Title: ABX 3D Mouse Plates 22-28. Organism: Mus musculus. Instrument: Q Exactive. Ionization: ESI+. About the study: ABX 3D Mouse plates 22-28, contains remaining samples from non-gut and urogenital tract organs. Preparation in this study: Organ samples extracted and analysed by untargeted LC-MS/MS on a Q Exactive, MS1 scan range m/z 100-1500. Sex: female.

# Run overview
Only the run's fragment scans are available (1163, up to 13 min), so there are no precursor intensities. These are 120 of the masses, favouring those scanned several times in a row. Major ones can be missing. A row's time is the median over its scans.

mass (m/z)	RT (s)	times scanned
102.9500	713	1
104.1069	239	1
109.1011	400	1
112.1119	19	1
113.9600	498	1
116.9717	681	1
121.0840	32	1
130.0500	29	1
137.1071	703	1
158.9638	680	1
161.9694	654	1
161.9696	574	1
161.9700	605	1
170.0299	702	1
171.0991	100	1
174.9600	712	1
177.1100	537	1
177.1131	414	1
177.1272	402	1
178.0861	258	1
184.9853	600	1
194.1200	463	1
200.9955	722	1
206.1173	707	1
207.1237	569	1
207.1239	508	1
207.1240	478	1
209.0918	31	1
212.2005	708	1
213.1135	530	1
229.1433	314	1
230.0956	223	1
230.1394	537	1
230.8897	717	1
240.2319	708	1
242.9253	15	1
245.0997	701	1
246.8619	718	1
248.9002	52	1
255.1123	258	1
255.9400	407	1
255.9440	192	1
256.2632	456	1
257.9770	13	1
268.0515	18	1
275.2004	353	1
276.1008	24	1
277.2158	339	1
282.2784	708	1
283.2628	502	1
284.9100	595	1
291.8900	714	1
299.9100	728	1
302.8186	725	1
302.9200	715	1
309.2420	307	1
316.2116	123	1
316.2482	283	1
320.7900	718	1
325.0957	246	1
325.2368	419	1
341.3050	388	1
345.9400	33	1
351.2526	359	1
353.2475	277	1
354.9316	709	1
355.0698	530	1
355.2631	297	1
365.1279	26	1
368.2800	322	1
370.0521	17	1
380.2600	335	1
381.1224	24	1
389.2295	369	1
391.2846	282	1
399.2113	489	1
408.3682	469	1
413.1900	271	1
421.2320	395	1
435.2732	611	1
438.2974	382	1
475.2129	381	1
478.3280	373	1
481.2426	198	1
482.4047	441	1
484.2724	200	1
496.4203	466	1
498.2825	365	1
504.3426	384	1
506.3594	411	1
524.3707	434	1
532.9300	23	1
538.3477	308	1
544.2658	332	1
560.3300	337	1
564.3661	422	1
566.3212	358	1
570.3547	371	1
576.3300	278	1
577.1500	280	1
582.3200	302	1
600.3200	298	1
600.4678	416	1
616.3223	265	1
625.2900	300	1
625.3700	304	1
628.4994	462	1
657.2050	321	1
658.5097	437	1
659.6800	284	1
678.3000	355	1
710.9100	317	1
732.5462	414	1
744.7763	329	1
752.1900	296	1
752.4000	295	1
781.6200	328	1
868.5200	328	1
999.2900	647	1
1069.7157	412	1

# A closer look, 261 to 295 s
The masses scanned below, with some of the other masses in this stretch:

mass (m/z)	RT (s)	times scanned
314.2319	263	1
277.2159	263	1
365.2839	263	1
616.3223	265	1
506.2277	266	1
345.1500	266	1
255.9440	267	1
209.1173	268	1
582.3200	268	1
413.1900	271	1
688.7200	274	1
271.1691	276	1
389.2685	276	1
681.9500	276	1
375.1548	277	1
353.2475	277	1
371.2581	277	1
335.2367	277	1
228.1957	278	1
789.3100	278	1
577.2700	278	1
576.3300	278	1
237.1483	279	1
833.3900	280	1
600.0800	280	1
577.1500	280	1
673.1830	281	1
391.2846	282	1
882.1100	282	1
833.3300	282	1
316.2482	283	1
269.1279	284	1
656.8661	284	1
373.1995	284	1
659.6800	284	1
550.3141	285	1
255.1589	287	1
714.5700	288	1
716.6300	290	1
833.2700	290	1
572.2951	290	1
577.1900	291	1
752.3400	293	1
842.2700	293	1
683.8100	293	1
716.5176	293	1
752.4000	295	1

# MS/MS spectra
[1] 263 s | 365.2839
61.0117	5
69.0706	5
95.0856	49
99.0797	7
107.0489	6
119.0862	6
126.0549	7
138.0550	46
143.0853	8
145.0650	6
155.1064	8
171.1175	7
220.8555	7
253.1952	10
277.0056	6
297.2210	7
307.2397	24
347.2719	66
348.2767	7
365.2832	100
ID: Low-mass fragments fit 155.1064 C9H15O2+, 143.0853 C11H11+, 138.0550 C7H8NO2+, 126.0549 C6H8NO2+, 107.0489 C7H7O+, 95.0856 C7H11+.

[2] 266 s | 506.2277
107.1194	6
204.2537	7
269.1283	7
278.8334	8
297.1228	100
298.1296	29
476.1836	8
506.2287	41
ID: Tentatively COc1ccc(CCNC(=O)c2ccc3c(c2)nc(C)n3-c2cc(OC)c(OC)c(OC)c2)cc1OC (C28H31N3O6, [M+H]+).
Peak assignments: 269.1283 C16H17N2O2+; 297.1228 C17H17N2O3+; 506.2287 C28H32N3O6+ (precursor)
Possible structures for C28H31N3O6 [M+H]+ (probability): 0.63 COc1ccc(CCNC(=O)c2ccc3c(c2)nc(C)n3-c2cc(OC)c(OC)c(OC)c2)cc1OC; 0.37 other

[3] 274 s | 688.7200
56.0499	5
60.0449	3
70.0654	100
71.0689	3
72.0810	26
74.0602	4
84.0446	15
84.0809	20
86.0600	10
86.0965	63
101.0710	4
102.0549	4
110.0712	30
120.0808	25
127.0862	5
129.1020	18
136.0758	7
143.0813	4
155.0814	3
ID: Low-mass fragments fit 136.0758 C8H10NO+, 129.1020 C6H13N2O+, 120.0808 C8H10N+, 110.0712 C5H8N3+, 86.0965 C5H12N+, 86.0600 C4H8NO+, 84.0809 C5H10N+, 84.0446 C4H6NO+, 72.0810 C4H10N+, 70.0654 C4H8N+. Possible markers: 120.0808 (phenylalanine immonium), 110.0712 (histidine immonium), 86.0965 (leucine or isoleucine immonium).

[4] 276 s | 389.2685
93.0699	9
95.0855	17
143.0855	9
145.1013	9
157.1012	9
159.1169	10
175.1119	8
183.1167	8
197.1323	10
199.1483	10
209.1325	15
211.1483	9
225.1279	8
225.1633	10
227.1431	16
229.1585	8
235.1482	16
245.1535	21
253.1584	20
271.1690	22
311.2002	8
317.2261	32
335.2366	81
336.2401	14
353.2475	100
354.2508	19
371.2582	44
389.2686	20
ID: Ion formula C24H37O4+; adduct and structure open. Class: Steroids and steroid derivatives.
Peak assignments: 93.0699 C7H9+; 95.0855 C7H11+; 143.0855 C11H11+; 145.1013 C11H13+; 157.1012 C12H13+; 159.1169 C12H15+; 175.1119 C12H15O+; 183.1167 C14H15+; 197.1323 C15H17+; 199.1483 C15H19+; 209.1325 C16H17+; 211.1483 C16H19+; 225.1633 C17H21+; 227.1431 C16H19O+; 229.1585 C16H21O+; 245.1535 C16H21O2+; 271.1690 C18H23O2+; 311.2002 C21H27O2+; 317.2261 C24H29+; 335.2366 C24H31O+; 353.2475 C24H33O2+; 371.2582 C24H35O3+; 389.2686 C24H37O4+ (precursor)

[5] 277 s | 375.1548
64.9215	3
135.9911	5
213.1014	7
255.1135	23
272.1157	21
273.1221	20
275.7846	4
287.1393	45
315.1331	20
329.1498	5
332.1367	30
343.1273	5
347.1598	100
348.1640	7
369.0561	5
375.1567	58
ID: Ion C19H23N2O6+, likely [M+H]+ of C19H22N2O6; structure open.
Peak assignments: 213.1014 C13H13N2O+; 255.1135 C15H15N2O2+; 272.1157 C15H16N2O3+•; 287.1393 C16H19N2O3+; 315.1331 C17H19N2O4+; 329.1498 C18H21N2O4+; 332.1367 C17H20N2O5+•; 347.1598 C18H23N2O5+; 375.1567 C19H23N2O6+ (precursor)
Possible structures for C19H22N2O6 [M+H]+ (probability): 0.27 Cc1c(C=O)[nH]c(Cc2[nH]c(C=O)c(C)c2CCC(=O)O)c1CCC(=O)O; 0.04 COC(=O)CCc1c(C=O)[nH]c(C=C2NC(=O)C(CCC(=O)O)=C2C)c1C (in silico); 0.03 COC(=O)CCc1c(C=C2NC(=O)C(C)=C2CCC(=O)O)[nH]c(C=O)c1C (in silico); 0.66 other

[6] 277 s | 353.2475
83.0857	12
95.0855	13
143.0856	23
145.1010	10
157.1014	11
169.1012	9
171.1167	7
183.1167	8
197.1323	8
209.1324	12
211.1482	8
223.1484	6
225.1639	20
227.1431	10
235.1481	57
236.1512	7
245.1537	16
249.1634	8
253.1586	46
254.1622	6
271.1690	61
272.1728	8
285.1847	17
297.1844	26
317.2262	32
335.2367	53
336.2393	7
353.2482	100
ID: Ion formula C24H33O2+; adduct and structure open. Class: Steroids and steroid derivatives.
Peak assignments: 83.0857 C6H11+; 95.0855 C7H11+; 143.0856 C11H11+; 145.1010 C11H13+; 157.1014 C12H13+; 169.1012 C13H13+; 171.1167 C13H15+; 183.1167 C14H15+; 197.1323 C15H17+; 209.1324 C16H17+; 211.1482 C16H19+; 223.1484 C17H19+; 225.1639 C17H21+; 227.1431 C16H19O+; 235.1481 C18H19+; 245.1537 C16H21O2+; 249.1634 C19H21+; 253.1586 C18H21O+; 271.1690 C18H23O2+; 285.1847 C19H25O2+; 297.1844 C20H25O2+; 317.2262 C24H29+; 335.2367 C24H31O+; 353.2482 C24H33O2+ (precursor)

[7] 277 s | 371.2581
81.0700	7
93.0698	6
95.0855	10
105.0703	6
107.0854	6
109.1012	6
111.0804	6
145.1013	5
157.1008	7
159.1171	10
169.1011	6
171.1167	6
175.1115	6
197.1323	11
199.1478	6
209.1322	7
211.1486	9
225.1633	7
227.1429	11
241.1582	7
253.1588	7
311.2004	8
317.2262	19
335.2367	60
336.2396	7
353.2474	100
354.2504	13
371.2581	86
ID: Ion formula C24H35O3+; adduct and structure open. Class: Steroids and steroid derivatives.
Peak assignments: 81.0700 C6H9+; 93.0698 C7H9+; 95.0855 C7H11+; 105.0703 C8H9+; 107.0854 C8H11+; 109.1012 C8H13+; 111.0804 C7H11O+; 145.1013 C11H13+; 157.1008 C12H13+; 159.1171 C12H15+; 169.1011 C13H13+; 171.1167 C13H15+; 175.1115 C12H15O+; 197.1323 C15H17+; 199.1478 C15H19+; 209.1322 C16H17+; 211.1486 C16H19+; 225.1633 C17H21+; 227.1429 C16H19O+; 241.1582 C17H21O+; 253.1588 C18H21O+; 311.2004 C21H27O2+; 317.2262 C24H29+; 335.2367 C24H31O+; 353.2474 C24H33O2+; 371.2581 C24H35O3+ (precursor)

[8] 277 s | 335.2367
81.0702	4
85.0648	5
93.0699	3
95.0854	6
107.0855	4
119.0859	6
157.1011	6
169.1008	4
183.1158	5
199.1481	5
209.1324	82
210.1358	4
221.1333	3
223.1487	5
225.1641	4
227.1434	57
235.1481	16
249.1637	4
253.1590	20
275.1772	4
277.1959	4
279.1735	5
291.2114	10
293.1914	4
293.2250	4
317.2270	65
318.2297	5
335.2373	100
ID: Tentative composition C24H31O+. May be an in-source fragment.
Peak assignments: 81.0702 C6H9+; 85.0648 C5H9O+; 95.0854 C7H11+; 107.0855 C8H11+; 119.0859 C9H11+; 157.1011 C12H13+; 169.1008 C13H13+; 199.1481 C15H19+; 209.1324 C16H17+; 221.1333 C17H17+; 223.1487 C17H19+; 225.1641 C17H21+; 227.1434 C16H19O+; 235.1481 C18H19+; 249.1637 C19H21+; 253.1590 C18H21O+; 277.1959 C21H25+; 279.1735 C20H23O+; 291.2114 C22H27+; 317.2270 C24H29+; 335.2373 C24H31O+ (precursor)

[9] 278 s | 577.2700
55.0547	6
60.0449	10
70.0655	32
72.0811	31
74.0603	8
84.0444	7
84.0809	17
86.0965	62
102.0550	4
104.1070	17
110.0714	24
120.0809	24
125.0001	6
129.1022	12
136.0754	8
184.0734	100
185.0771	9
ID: Low-mass fragments fit 136.0754 C8H10NO+, 129.1022 C6H13N2O+, 120.0809 C8H10N+, 110.0714 C5H8N3+, 104.1070 C5H14NO+, 86.0965 C5H12N+, 84.0809 C5H10N+, 84.0444 C4H6NO+, 74.0603 C3H8NO+, 72.0811 C4H10N+, 70.0655 C4H8N+, 60.0449 C2H6NO+, 55.0547 C4H7+. Possible markers: 120.0809 (phenylalanine immonium), 110.0714 (histidine immonium), 104.1070 (choline).

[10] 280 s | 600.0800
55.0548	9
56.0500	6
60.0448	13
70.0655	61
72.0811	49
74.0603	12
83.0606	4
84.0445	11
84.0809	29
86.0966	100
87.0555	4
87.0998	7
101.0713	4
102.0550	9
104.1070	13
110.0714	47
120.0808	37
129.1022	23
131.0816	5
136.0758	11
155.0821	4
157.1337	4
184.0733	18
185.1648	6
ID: Low-mass fragments fit 136.0758 C8H10NO+, 129.1022 C6H13N2O+, 120.0808 C8H10N+, 110.0714 C5H8N3+, 104.1070 C5H14NO+, 102.0550 C4H8NO2+, 86.0966 C5H12N+, 84.0809 C5H10N+, 84.0445 C4H6NO+, 74.0603 C3H8NO+, 72.0811 C4H10N+, 70.0655 C4H8N+, 60.0448 C2H6NO+, 56.0500 C3H6N+, 55.0548 C4H7+. Possible markers: 120.0808 (phenylalanine immonium), 110.0714 (histidine immonium), 84.0809 (lysine or pipecolate immonium).

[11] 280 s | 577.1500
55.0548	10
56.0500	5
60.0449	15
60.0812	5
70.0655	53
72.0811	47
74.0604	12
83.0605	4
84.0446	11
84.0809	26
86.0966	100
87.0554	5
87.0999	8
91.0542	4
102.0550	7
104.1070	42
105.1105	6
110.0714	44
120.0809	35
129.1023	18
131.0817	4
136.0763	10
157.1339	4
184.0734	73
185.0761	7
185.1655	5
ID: Ranked ion formulas (unconfirmed): C35H21N4O5+ 0.10. Low-mass fragments fit 129.1023 C6H13N2O+, 120.0809 C8H10N+, 110.0714 C5H8N3+, 104.1070 C5H14NO+, 102.0550 C4H8NO2+, 87.0554 C3H7N2O+, 86.0966 C5H12N+, 84.0809 C5H10N+, 84.0446 C4H6NO+, 74.0604 C3H8NO+, 72.0811 C4H10N+, 70.0655 C4H8N+, 60.0449 C2H6NO+. Possible markers: 120.0809 (phenylalanine immonium), 110.0714 (histidine immonium), 104.1070 (choline).

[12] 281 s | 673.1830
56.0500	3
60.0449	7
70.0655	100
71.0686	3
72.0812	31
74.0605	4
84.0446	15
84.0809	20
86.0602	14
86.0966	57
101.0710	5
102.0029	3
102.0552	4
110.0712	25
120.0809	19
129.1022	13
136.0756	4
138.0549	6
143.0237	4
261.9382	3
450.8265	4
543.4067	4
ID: Low-mass fragments fit 138.0549 C7H8NO2+, 129.1022 C6H13N2O+, 120.0809 C8H10N+, 110.0712 C5H8N3+, 86.0966 C5H12N+, 86.0602 C4H8NO+, 84.0809 C5H10N+, 84.0446 C4H6NO+, 72.0812 C4H10N+, 70.0655 C4H8N+, 60.0449 C2H6NO+. Possible markers: 120.0809 (phenylalanine immonium), 110.0712 (histidine immonium), 86.0966 (leucine or isoleucine immonium).

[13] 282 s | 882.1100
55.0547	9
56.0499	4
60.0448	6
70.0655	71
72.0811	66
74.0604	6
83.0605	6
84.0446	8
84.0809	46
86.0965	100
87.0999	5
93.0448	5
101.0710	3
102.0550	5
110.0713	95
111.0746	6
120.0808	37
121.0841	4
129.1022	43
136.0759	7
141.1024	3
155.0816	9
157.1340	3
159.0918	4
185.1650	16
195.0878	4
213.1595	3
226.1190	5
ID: Low-mass fragments fit 155.0816 C7H11N2O2+, 136.0759 C8H10NO+, 129.1022 C6H13N2O+, 120.0808 C8H10N+, 110.0713 C5H8N3+, 86.0965 C5H12N+, 84.0809 C5H10N+, 84.0446 C4H6NO+, 83.0605 C4H7N2+, 74.0604 C3H8NO+, 72.0811 C4H10N+, 70.0655 C4H8N+, 60.0448 C2H6NO+, 55.0547 C4H7+. Possible markers: 120.0808 (phenylalanine immonium), 110.0713 (histidine immonium), 86.0965 (leucine or isoleucine immonium).

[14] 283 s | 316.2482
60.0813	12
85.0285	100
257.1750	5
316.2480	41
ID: Lipid: CAR 10:0 (C17H33NO4, [M+H]+). The spectrum gives chain length, not branching or attachment site.
Peak assignments: 60.0813 C3H10N+; 85.0285 C4H5O2+; 257.1750 C14H25O4+; 316.2480 C17H34NO4+ (precursor)

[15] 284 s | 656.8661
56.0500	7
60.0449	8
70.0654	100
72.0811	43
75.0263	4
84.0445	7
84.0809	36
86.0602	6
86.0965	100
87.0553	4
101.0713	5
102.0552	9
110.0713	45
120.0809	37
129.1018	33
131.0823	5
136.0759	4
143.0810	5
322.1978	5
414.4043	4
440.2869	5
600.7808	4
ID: Low-mass fragments fit 129.1018 C6H13N2O+, 120.0809 C8H10N+, 110.0713 C5H8N3+, 102.0552 C4H8NO2+, 101.0713 C4H9N2O+, 86.0965 C5H12N+, 86.0602 C4H8NO+, 84.0809 C5H10N+, 84.0445 C4H6NO+, 72.0811 C4H10N+, 70.0654 C4H8N+, 60.0449 C2H6NO+, 56.0500 C3H6N+. Possible markers: 120.0809 (phenylalanine immonium), 110.0713 (histidine immonium), 86.0965 (leucine or isoleucine immonium).

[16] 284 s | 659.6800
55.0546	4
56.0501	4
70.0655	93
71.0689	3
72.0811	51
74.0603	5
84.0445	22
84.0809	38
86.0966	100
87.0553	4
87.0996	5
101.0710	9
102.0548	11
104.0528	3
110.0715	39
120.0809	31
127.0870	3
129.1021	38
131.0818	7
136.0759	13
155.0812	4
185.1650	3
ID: Ranked ion formulas (unconfirmed): C44H87N2O+ 0.39. Low-mass fragments fit 136.0759 C8H10NO+, 131.0818 C5H11N2O2+, 129.1021 C6H13N2O+, 120.0809 C8H10N+, 110.0715 C5H8N3+, 102.0548 C4H8NO2+, 101.0710 C4H9N2O+, 86.0966 C5H12N+, 84.0809 C5H10N+, 84.0445 C4H6NO+, 74.0603 C3H8NO+, 72.0811 C4H10N+, 70.0655 C4H8N+. Possible markers: 120.0809 (phenylalanine immonium), 110.0715 (histidine immonium), 86.0966 (leucine or isoleucine immonium).

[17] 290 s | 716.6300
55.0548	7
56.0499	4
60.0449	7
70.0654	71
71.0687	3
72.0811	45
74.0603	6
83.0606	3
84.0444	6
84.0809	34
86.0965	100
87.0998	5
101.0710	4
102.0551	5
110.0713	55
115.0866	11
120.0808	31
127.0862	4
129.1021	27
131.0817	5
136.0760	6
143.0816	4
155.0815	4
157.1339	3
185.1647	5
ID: Ranked ion formulas (unconfirmed): C44H82N3O4+ 0.09. Low-mass fragments fit 136.0760 C8H10NO+, 129.1021 C6H13N2O+, 120.0808 C8H10N+, 115.0866 C5H11N2O+, 110.0713 C5H8N3+, 86.0965 C5H12N+, 84.0809 C5H10N+, 84.0444 C4H6NO+, 74.0603 C3H8NO+, 72.0811 C4H10N+, 70.0654 C4H8N+, 60.0449 C2H6NO+, 55.0548 C4H7+. Possible markers: 120.0808 (phenylalanine immonium), 110.0713 (histidine immonium), 86.0965 (leucine or isoleucine immonium).

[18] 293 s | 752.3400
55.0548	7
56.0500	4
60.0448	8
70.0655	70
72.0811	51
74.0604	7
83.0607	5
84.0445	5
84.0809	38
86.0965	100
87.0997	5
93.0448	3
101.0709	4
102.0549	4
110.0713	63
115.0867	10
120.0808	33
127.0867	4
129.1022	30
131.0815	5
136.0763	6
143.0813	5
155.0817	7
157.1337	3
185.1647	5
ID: Ranked ion formulas (unconfirmed): C27H54N5O19+ 0.08. Low-mass fragments fit 155.0817 C7H11N2O2+, 143.0813 C6H11N2O2+, 129.1022 C6H13N2O+, 120.0808 C8H10N+, 115.0867 C5H11N2O+, 110.0713 C5H8N3+, 86.0965 C5H12N+, 84.0809 C5H10N+, 84.0445 C4H6NO+, 83.0607 C4H7N2+, 74.0604 C3H8NO+, 72.0811 C4H10N+, 70.0655 C4H8N+, 60.0448 C2H6NO+. Possible markers: 120.0808 (phenylalanine immonium), 110.0713 (histidine immonium), 86.0965 (leucine or isoleucine immonium).

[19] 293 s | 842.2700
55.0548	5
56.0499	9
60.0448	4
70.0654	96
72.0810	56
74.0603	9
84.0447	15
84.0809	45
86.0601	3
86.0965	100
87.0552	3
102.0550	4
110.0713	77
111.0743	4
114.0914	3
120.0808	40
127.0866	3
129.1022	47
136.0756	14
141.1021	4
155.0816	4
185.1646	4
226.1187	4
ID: Low-mass fragments fit 136.0756 C8H10NO+, 129.1022 C6H13N2O+, 120.0808 C8H10N+, 110.0713 C5H8N3+, 86.0965 C5H12N+, 84.0809 C5H10N+, 84.0447 C4H6NO+, 74.0603 C3H8NO+, 72.0810 C4H10N+, 70.0654 C4H8N+, 56.0499 C3H6N+. Possible markers: 120.0808 (phenylalanine immonium), 110.0713 (histidine immonium), 86.0965 (leucine or isoleucine immonium).

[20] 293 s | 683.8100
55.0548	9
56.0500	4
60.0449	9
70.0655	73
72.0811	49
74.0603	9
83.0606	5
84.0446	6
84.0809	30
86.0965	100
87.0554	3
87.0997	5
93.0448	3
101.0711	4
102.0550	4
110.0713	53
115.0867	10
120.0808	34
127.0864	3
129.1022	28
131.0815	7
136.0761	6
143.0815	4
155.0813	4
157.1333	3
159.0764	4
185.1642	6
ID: Low-mass fragments fit 136.0761 C8H10NO+, 131.0815 C5H11N2O2+, 129.1022 C6H13N2O+, 120.0808 C8H10N+, 115.0867 C5H11N2O+, 110.0713 C5H8N3+, 86.0965 C5H12N+, 84.0809 C5H10N+, 84.0446 C4H6NO+, 74.0603 C3H8NO+, 72.0811 C4H10N+, 70.0655 C4H8N+, 60.0449 C2H6NO+. Possible markers: 120.0808 (phenylalanine immonium), 110.0713 (histidine immonium), 86.0965 (leucine or isoleucine immonium).

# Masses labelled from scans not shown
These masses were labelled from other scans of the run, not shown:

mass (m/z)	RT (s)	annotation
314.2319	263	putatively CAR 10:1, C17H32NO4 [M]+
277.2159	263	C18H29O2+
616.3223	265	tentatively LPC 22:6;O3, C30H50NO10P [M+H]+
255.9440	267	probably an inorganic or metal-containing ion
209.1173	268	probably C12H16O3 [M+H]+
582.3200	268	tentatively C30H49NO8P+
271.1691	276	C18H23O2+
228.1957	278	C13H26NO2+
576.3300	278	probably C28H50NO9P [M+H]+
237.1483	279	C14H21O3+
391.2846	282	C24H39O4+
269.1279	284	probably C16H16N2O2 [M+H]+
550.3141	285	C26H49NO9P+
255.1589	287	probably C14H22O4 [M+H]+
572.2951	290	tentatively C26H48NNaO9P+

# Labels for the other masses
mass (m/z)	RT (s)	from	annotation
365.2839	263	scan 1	unknown
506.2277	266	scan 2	tentatively COc1ccc(CCNC(=O)c2ccc3c(c2)nc(C)n3-c2cc(OC)c(OC)c(OC)c2)cc1OC, C28H31N3O6 [M+H]+
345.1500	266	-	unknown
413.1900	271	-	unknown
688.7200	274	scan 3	unknown
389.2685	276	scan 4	C24H37O4+
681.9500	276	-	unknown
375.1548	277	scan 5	probably C19H22N2O6 [M+H]+
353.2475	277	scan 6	C24H33O2+
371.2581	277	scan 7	C24H35O3+
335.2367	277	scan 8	tentatively C24H31O+
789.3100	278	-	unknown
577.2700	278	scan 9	unknown
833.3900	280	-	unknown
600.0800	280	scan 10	unknown
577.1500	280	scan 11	unknown
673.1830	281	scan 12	unknown
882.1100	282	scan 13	unknown
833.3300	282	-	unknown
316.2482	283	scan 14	CAR 10:0, C17H33NO4 [M+H]+
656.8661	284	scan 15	unknown
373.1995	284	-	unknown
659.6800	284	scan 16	unknown
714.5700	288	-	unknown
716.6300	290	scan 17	unknown
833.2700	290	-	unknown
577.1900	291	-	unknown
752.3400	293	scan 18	unknown
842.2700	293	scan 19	unknown
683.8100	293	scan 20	unknown
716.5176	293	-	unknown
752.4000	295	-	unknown